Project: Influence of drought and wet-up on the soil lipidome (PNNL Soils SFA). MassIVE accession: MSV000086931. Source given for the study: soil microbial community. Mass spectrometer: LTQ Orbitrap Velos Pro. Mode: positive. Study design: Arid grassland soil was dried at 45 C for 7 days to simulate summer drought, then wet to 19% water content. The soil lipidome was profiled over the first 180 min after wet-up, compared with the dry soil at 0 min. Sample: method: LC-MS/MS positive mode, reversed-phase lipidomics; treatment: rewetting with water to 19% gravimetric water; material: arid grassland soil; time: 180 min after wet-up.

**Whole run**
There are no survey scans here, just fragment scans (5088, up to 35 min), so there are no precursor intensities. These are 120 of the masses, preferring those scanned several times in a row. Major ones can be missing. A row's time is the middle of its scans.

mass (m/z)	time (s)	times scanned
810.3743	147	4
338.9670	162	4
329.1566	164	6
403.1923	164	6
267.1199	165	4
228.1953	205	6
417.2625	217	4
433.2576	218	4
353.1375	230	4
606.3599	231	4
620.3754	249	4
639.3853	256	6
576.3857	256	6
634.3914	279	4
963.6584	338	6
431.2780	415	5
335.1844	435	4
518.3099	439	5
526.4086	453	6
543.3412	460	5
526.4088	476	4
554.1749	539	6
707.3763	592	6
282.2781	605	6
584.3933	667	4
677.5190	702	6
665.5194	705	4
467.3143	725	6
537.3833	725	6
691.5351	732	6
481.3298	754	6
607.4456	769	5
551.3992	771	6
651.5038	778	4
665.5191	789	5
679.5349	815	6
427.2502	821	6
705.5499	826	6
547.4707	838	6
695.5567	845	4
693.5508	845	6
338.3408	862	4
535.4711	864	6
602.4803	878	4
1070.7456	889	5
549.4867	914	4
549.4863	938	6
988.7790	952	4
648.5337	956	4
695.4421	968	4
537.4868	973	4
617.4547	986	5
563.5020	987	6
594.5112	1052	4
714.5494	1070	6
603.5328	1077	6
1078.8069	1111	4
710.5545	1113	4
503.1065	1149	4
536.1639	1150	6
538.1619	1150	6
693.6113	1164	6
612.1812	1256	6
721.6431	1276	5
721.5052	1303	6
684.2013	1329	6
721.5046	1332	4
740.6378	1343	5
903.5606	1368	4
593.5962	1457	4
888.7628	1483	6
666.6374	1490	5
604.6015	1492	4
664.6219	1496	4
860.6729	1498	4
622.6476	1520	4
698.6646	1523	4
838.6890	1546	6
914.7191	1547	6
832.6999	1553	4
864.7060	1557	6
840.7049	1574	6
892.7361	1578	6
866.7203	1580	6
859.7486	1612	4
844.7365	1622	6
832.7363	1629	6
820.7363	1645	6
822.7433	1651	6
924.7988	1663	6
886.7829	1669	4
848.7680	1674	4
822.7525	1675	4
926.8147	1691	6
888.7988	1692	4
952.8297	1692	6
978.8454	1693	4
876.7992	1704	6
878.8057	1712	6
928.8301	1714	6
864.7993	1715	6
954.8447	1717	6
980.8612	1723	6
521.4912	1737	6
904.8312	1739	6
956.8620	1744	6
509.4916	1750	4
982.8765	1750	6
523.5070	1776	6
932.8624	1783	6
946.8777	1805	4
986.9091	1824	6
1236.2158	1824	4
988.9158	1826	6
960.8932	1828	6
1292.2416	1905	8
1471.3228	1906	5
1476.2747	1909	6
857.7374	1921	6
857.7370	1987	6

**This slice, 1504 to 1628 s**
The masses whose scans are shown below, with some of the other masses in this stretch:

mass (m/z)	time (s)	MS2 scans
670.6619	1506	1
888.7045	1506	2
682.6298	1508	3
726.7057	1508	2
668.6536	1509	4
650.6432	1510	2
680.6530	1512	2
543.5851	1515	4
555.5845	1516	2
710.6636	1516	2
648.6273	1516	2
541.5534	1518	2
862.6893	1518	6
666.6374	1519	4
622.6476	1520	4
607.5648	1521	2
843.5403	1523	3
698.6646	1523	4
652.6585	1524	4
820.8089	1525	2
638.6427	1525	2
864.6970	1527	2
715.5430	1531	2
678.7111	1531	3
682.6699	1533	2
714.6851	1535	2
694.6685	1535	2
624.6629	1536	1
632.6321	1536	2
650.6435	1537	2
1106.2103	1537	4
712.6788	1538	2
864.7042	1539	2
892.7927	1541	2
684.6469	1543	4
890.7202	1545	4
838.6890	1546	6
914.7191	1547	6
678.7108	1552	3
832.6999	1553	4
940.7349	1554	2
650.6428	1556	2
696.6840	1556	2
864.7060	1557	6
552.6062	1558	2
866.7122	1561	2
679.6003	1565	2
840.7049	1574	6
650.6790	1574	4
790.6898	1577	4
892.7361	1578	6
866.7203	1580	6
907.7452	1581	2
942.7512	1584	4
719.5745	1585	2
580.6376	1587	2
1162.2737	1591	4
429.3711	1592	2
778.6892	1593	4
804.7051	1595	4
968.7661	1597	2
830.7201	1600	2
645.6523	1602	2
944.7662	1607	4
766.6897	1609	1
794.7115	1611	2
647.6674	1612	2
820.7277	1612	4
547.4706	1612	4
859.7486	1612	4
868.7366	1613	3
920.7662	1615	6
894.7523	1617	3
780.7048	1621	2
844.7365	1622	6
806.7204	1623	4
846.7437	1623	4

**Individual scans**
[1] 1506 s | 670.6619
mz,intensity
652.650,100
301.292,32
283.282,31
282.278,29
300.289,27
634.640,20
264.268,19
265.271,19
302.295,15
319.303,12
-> Best ion formula, uncertain: C42H86NO4+. What was isolated is the M+2 isotope of that ion.

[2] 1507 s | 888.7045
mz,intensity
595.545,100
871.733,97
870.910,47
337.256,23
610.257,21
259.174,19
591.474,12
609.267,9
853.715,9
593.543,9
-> Best ion formula, uncertain: C57H94NO6+. Some main peaks are unassigned, so the spectrum may be mixed.

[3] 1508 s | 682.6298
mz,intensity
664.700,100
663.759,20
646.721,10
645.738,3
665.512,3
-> Best ion formula, uncertain: C42H84NO5+. This scan alone may not settle the call. Some main peaks are unassigned, so the spectrum may be mixed.

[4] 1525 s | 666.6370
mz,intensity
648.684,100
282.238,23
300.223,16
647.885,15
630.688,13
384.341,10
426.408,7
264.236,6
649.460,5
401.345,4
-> Best ion formula, uncertain: C42H84NO4+. Some main peaks are unassigned, so the spectrum may be mixed.

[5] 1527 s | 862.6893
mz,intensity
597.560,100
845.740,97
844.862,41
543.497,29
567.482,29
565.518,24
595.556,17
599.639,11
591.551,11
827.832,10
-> Best ion formula, uncertain: C55H92NO6+.

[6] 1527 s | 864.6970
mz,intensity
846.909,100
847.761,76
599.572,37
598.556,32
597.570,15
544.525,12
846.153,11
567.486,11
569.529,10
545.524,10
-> Best ion formula, uncertain: C55H92NO6+. What was isolated is the M+2 isotope of that ion.

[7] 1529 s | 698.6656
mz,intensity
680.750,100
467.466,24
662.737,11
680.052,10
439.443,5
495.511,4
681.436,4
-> Ion formula C43H88NO5+; adduct and structure open. This scan alone may not settle the call. Some main peaks are unassigned, so the spectrum may be mixed.

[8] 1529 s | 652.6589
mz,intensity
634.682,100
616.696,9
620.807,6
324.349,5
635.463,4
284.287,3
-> Ion formula C42H86NO3+; adduct and structure open. This scan alone may not settle the call. Some main peaks are unassigned, so the spectrum may be mixed.

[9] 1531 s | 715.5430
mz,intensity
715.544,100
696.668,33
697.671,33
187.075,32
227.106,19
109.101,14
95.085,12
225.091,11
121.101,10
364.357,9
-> Best ion formula, uncertain: C51H71O2+.
Annotated peaks:
- 715.544 C51H71O2+ (precursor)
- 227.106 C15H15O2+
- 225.091 C15H13O2+
- 187.075 C12H11O2+
- 121.101 C9H13+
- 109.101 C8H13+
- 95.085 C7H11+

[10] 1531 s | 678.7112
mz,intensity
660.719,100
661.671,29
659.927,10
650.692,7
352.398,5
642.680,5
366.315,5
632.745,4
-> Reads as inorganic or metal-containing ion.

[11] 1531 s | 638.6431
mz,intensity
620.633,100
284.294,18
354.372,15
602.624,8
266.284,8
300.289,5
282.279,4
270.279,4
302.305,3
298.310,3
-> Probably Cer 41:0;O2, C41H83NO3, as [M+H]+.
Annotated peaks:
- 620.633 C41H82NO2+
- 354.372 C23H48NO+
- 300.289 C18H38NO2+
- 284.294 C18H38NO+
- 282.279 C18H36NO+
- 266.284 C18H36N+

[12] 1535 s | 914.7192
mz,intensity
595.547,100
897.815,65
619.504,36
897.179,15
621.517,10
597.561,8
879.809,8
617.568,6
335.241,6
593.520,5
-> Best ion formula, uncertain: C59H96NO6+.

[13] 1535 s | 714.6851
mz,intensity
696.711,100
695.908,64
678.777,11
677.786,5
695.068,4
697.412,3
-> Best ion formula, uncertain: C44H90NO5+. What was isolated is the M+2 isotope of that ion.

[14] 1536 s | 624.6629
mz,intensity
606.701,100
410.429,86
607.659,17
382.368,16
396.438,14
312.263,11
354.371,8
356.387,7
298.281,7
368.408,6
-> Best ion formula, uncertain: C41H86NO2+. This scan alone may not settle the call.

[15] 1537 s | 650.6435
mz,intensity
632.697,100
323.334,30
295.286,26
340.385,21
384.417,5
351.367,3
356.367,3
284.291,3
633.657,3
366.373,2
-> Best ion formula, uncertain: C42H84NO3+. This scan alone may not settle the call.

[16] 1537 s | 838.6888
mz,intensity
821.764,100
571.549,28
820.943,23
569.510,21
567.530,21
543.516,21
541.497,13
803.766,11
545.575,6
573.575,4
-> Best ion formula, uncertain: C53H92NO6+. This scan alone may not settle the call. Some main peaks are unassigned, so the spectrum may be mixed.

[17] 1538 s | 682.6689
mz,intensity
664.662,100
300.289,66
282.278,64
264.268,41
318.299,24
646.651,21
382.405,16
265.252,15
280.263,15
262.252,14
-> Ion formula C43H88NO4+; adduct and structure open. Likely class: Sphingolipids.
Annotated peaks:
- 382.405 C25H52NO+
- 318.299 C18H40NO3+
- 300.289 C18H38NO2+
- 282.278 C18H36NO+
- 280.263 C18H34NO+
- 265.252 C18H33O+
- 264.268 C18H34N+
- 262.252 C18H32N+

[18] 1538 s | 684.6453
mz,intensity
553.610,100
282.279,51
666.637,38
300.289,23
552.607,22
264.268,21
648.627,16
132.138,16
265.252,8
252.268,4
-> Ion formula C42H86NO5+; adduct and structure open.
Annotated peaks:
- 666.637 C42H84NO4+
- 648.627 C42H82NO3+
- 552.607 C37H78NO+
- 300.289 C18H38NO2+
- 282.279 C18H36NO+
- 265.252 C18H33O+
- 264.268 C18H34N+
- 252.268 C17H34N+
- 132.138 C7H18NO+

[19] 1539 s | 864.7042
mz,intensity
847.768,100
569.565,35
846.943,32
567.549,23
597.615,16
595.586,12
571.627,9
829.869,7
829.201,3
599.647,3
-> Best ion formula, uncertain: C55H94NO6+. Some main peaks are unassigned, so the spectrum may be mixed.

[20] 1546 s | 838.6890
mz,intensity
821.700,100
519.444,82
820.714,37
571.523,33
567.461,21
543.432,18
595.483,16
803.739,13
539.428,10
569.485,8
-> Best ion formula, uncertain: C53H92NO6+.

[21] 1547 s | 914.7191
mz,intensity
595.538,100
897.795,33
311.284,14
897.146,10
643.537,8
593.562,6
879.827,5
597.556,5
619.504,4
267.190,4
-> Best ion formula, uncertain: C59H96NO6+. This scan alone may not settle the call. Some main peaks are unassigned, so the spectrum may be mixed.

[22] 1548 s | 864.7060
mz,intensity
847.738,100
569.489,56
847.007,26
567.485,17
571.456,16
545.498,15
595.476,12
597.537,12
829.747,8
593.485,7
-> Best ion formula, uncertain: C55H94NO6+.

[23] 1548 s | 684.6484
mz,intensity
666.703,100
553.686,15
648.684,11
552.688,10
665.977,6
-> Ion formula C42H86NO5+; adduct and structure open. This scan alone may not settle the call. Some main peaks are unassigned, so the spectrum may be mixed.

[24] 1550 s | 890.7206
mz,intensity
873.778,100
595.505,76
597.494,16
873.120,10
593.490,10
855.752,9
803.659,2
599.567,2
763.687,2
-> Best ion formula, uncertain: C57H96NO6+. Some main peaks are unassigned, so the spectrum may be mixed.

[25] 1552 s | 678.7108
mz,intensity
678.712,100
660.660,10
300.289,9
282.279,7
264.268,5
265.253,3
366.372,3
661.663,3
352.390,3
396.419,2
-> Best ion formula, uncertain: C45H92NO2+. This scan alone may not settle the call.
Annotated peaks:
- 678.712 C45H92NO2+ (precursor)
- 396.419 C26H54NO+
- 366.372 C24H48NO+
- 300.289 C18H38NO2+
- 282.279 C18H36NO+
- 265.253 C18H33O+
- 264.268 C18H34N+

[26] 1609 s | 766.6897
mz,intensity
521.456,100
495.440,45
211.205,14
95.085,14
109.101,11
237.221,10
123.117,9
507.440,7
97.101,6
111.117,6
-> Lipid: TG 44:1 (C47H88O6, [M+NH4]+). Sum composition; the individual chains are not resolved.
Annotated peaks:
- 521.456 C33H61O4+
- 507.440 C32H59O4+
- 495.440 C31H59O4+
- 237.221 C16H29O+
- 211.205 C14H27O+
- 123.117 C9H15+
- 111.117 C8H15+
- 109.101 C8H13+
- 97.101 C7H13+
- 95.085 C7H11+

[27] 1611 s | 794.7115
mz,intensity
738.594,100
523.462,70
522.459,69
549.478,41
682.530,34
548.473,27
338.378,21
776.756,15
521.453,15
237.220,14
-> Best ion formula, uncertain: C49H94NO6+. What was isolated is the M+2 isotope of that ion.

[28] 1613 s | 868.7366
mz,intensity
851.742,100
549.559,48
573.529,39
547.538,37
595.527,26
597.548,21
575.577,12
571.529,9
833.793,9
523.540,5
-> Best ion formula, uncertain: C55H98NO6+.

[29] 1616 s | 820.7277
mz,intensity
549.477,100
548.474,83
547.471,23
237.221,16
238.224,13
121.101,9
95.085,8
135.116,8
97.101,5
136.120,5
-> Fragments with one fitting formula: 135.116 C10H15+, 121.101 C9H13+, 97.101 C7H13+, 95.085 C7H11+.

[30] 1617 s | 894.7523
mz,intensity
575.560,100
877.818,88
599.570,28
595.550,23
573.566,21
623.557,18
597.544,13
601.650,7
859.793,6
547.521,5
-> Best ion formula, uncertain: C57H100NO6+.

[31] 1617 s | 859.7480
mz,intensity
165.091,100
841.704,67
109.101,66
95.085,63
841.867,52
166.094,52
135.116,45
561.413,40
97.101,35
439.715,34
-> Best ion formula, uncertain: C53H99N2O6+. This ion alone may not settle the call.

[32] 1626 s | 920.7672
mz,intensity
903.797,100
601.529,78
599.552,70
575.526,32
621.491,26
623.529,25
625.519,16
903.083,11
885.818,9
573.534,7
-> Ion formula C59H102NO6+; adduct and structure open.

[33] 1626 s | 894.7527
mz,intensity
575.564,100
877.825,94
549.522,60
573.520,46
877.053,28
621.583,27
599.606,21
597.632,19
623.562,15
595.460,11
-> Best ion formula, uncertain: C57H100NO6+.

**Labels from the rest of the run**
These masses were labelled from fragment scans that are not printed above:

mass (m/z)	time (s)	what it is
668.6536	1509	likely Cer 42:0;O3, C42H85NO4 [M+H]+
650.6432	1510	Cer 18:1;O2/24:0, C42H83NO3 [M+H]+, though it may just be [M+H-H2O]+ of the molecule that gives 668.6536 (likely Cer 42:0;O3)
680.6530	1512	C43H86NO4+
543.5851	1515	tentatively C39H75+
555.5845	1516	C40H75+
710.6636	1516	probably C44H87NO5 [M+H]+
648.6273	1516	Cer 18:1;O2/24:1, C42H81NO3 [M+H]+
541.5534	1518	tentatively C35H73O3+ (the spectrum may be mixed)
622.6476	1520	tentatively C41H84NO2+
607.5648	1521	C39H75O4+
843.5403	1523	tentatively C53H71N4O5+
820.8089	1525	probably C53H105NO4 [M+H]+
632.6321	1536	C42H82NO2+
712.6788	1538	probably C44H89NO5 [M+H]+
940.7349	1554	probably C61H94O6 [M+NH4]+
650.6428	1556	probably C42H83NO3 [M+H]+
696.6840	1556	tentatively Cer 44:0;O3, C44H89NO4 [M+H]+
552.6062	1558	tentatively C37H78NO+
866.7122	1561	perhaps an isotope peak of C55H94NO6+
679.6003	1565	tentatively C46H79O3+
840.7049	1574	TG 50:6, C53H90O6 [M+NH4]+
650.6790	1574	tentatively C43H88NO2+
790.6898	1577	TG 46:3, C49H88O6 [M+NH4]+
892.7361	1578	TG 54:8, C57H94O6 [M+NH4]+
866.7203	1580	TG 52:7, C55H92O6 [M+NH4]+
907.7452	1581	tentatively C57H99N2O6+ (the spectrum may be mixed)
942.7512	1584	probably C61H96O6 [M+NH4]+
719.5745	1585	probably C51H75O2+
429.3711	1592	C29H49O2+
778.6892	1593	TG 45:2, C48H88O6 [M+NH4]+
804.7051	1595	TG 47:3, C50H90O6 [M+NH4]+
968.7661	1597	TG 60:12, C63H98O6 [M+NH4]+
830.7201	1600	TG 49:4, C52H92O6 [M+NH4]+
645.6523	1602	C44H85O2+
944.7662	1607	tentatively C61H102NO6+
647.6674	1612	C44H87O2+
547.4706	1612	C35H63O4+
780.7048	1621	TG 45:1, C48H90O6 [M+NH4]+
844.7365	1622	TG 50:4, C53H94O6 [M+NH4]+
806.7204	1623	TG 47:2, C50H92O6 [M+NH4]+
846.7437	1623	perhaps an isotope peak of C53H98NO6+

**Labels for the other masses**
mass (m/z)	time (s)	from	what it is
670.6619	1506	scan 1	perhaps an isotope peak of C42H86NO4+
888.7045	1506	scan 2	tentatively C57H94NO6+ (the spectrum may be mixed)
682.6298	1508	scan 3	tentatively C42H84NO5+ (the spectrum may be mixed)
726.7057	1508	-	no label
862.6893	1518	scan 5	tentatively C55H92NO6+
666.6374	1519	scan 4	tentatively C42H84NO4+ (the spectrum may be mixed)
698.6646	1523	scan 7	probably C43H88NO5+ (the spectrum may be mixed)
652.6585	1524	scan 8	probably C42H86NO3+ (the spectrum may be mixed)
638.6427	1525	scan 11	likely Cer 41:0;O2, C41H83NO3 [M+H]+
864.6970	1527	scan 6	perhaps an isotope peak of C55H92NO6+
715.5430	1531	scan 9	tentatively C51H71O2+
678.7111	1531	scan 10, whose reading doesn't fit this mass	no label
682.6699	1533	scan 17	C43H88NO4+
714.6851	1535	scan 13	perhaps an isotope peak of C44H90NO5+
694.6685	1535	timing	probably [M+H-H2O]+ of the molecule that gives 712.6788 (C44H89NO5)
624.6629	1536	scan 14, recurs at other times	tentatively C41H86NO2+ (perhaps background, or a peak's tail)
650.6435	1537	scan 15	tentatively C42H84NO3+
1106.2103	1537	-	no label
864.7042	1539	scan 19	tentatively C55H94NO6+ (the spectrum may be mixed)
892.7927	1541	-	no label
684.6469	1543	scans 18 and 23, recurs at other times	C42H86NO5+ (perhaps background, or a peak's tail)
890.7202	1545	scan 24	tentatively C57H96NO6+ (the spectrum may be mixed)
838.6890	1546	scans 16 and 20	tentatively C53H92NO6+ (the spectrum may be mixed)
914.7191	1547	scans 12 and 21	tentatively C59H96NO6+
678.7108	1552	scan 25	tentatively C45H92NO2+
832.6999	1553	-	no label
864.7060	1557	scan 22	tentatively C55H94NO6+
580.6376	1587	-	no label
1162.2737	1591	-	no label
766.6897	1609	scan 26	TG 44:1, C47H88O6 [M+NH4]+
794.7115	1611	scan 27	perhaps an isotope peak of C49H94NO6+
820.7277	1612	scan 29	no label
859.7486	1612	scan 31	tentatively C53H99N2O6+
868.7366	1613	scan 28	tentatively C55H98NO6+
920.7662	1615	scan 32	probably C59H102NO6+
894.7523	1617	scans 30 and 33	tentatively C57H100NO6+

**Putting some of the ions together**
- At 1538 s, 2 masses probably come from one molecule, C44H89NO5: 712.6788 [M+H]+ and 694.6685 [M+H-H2O]+.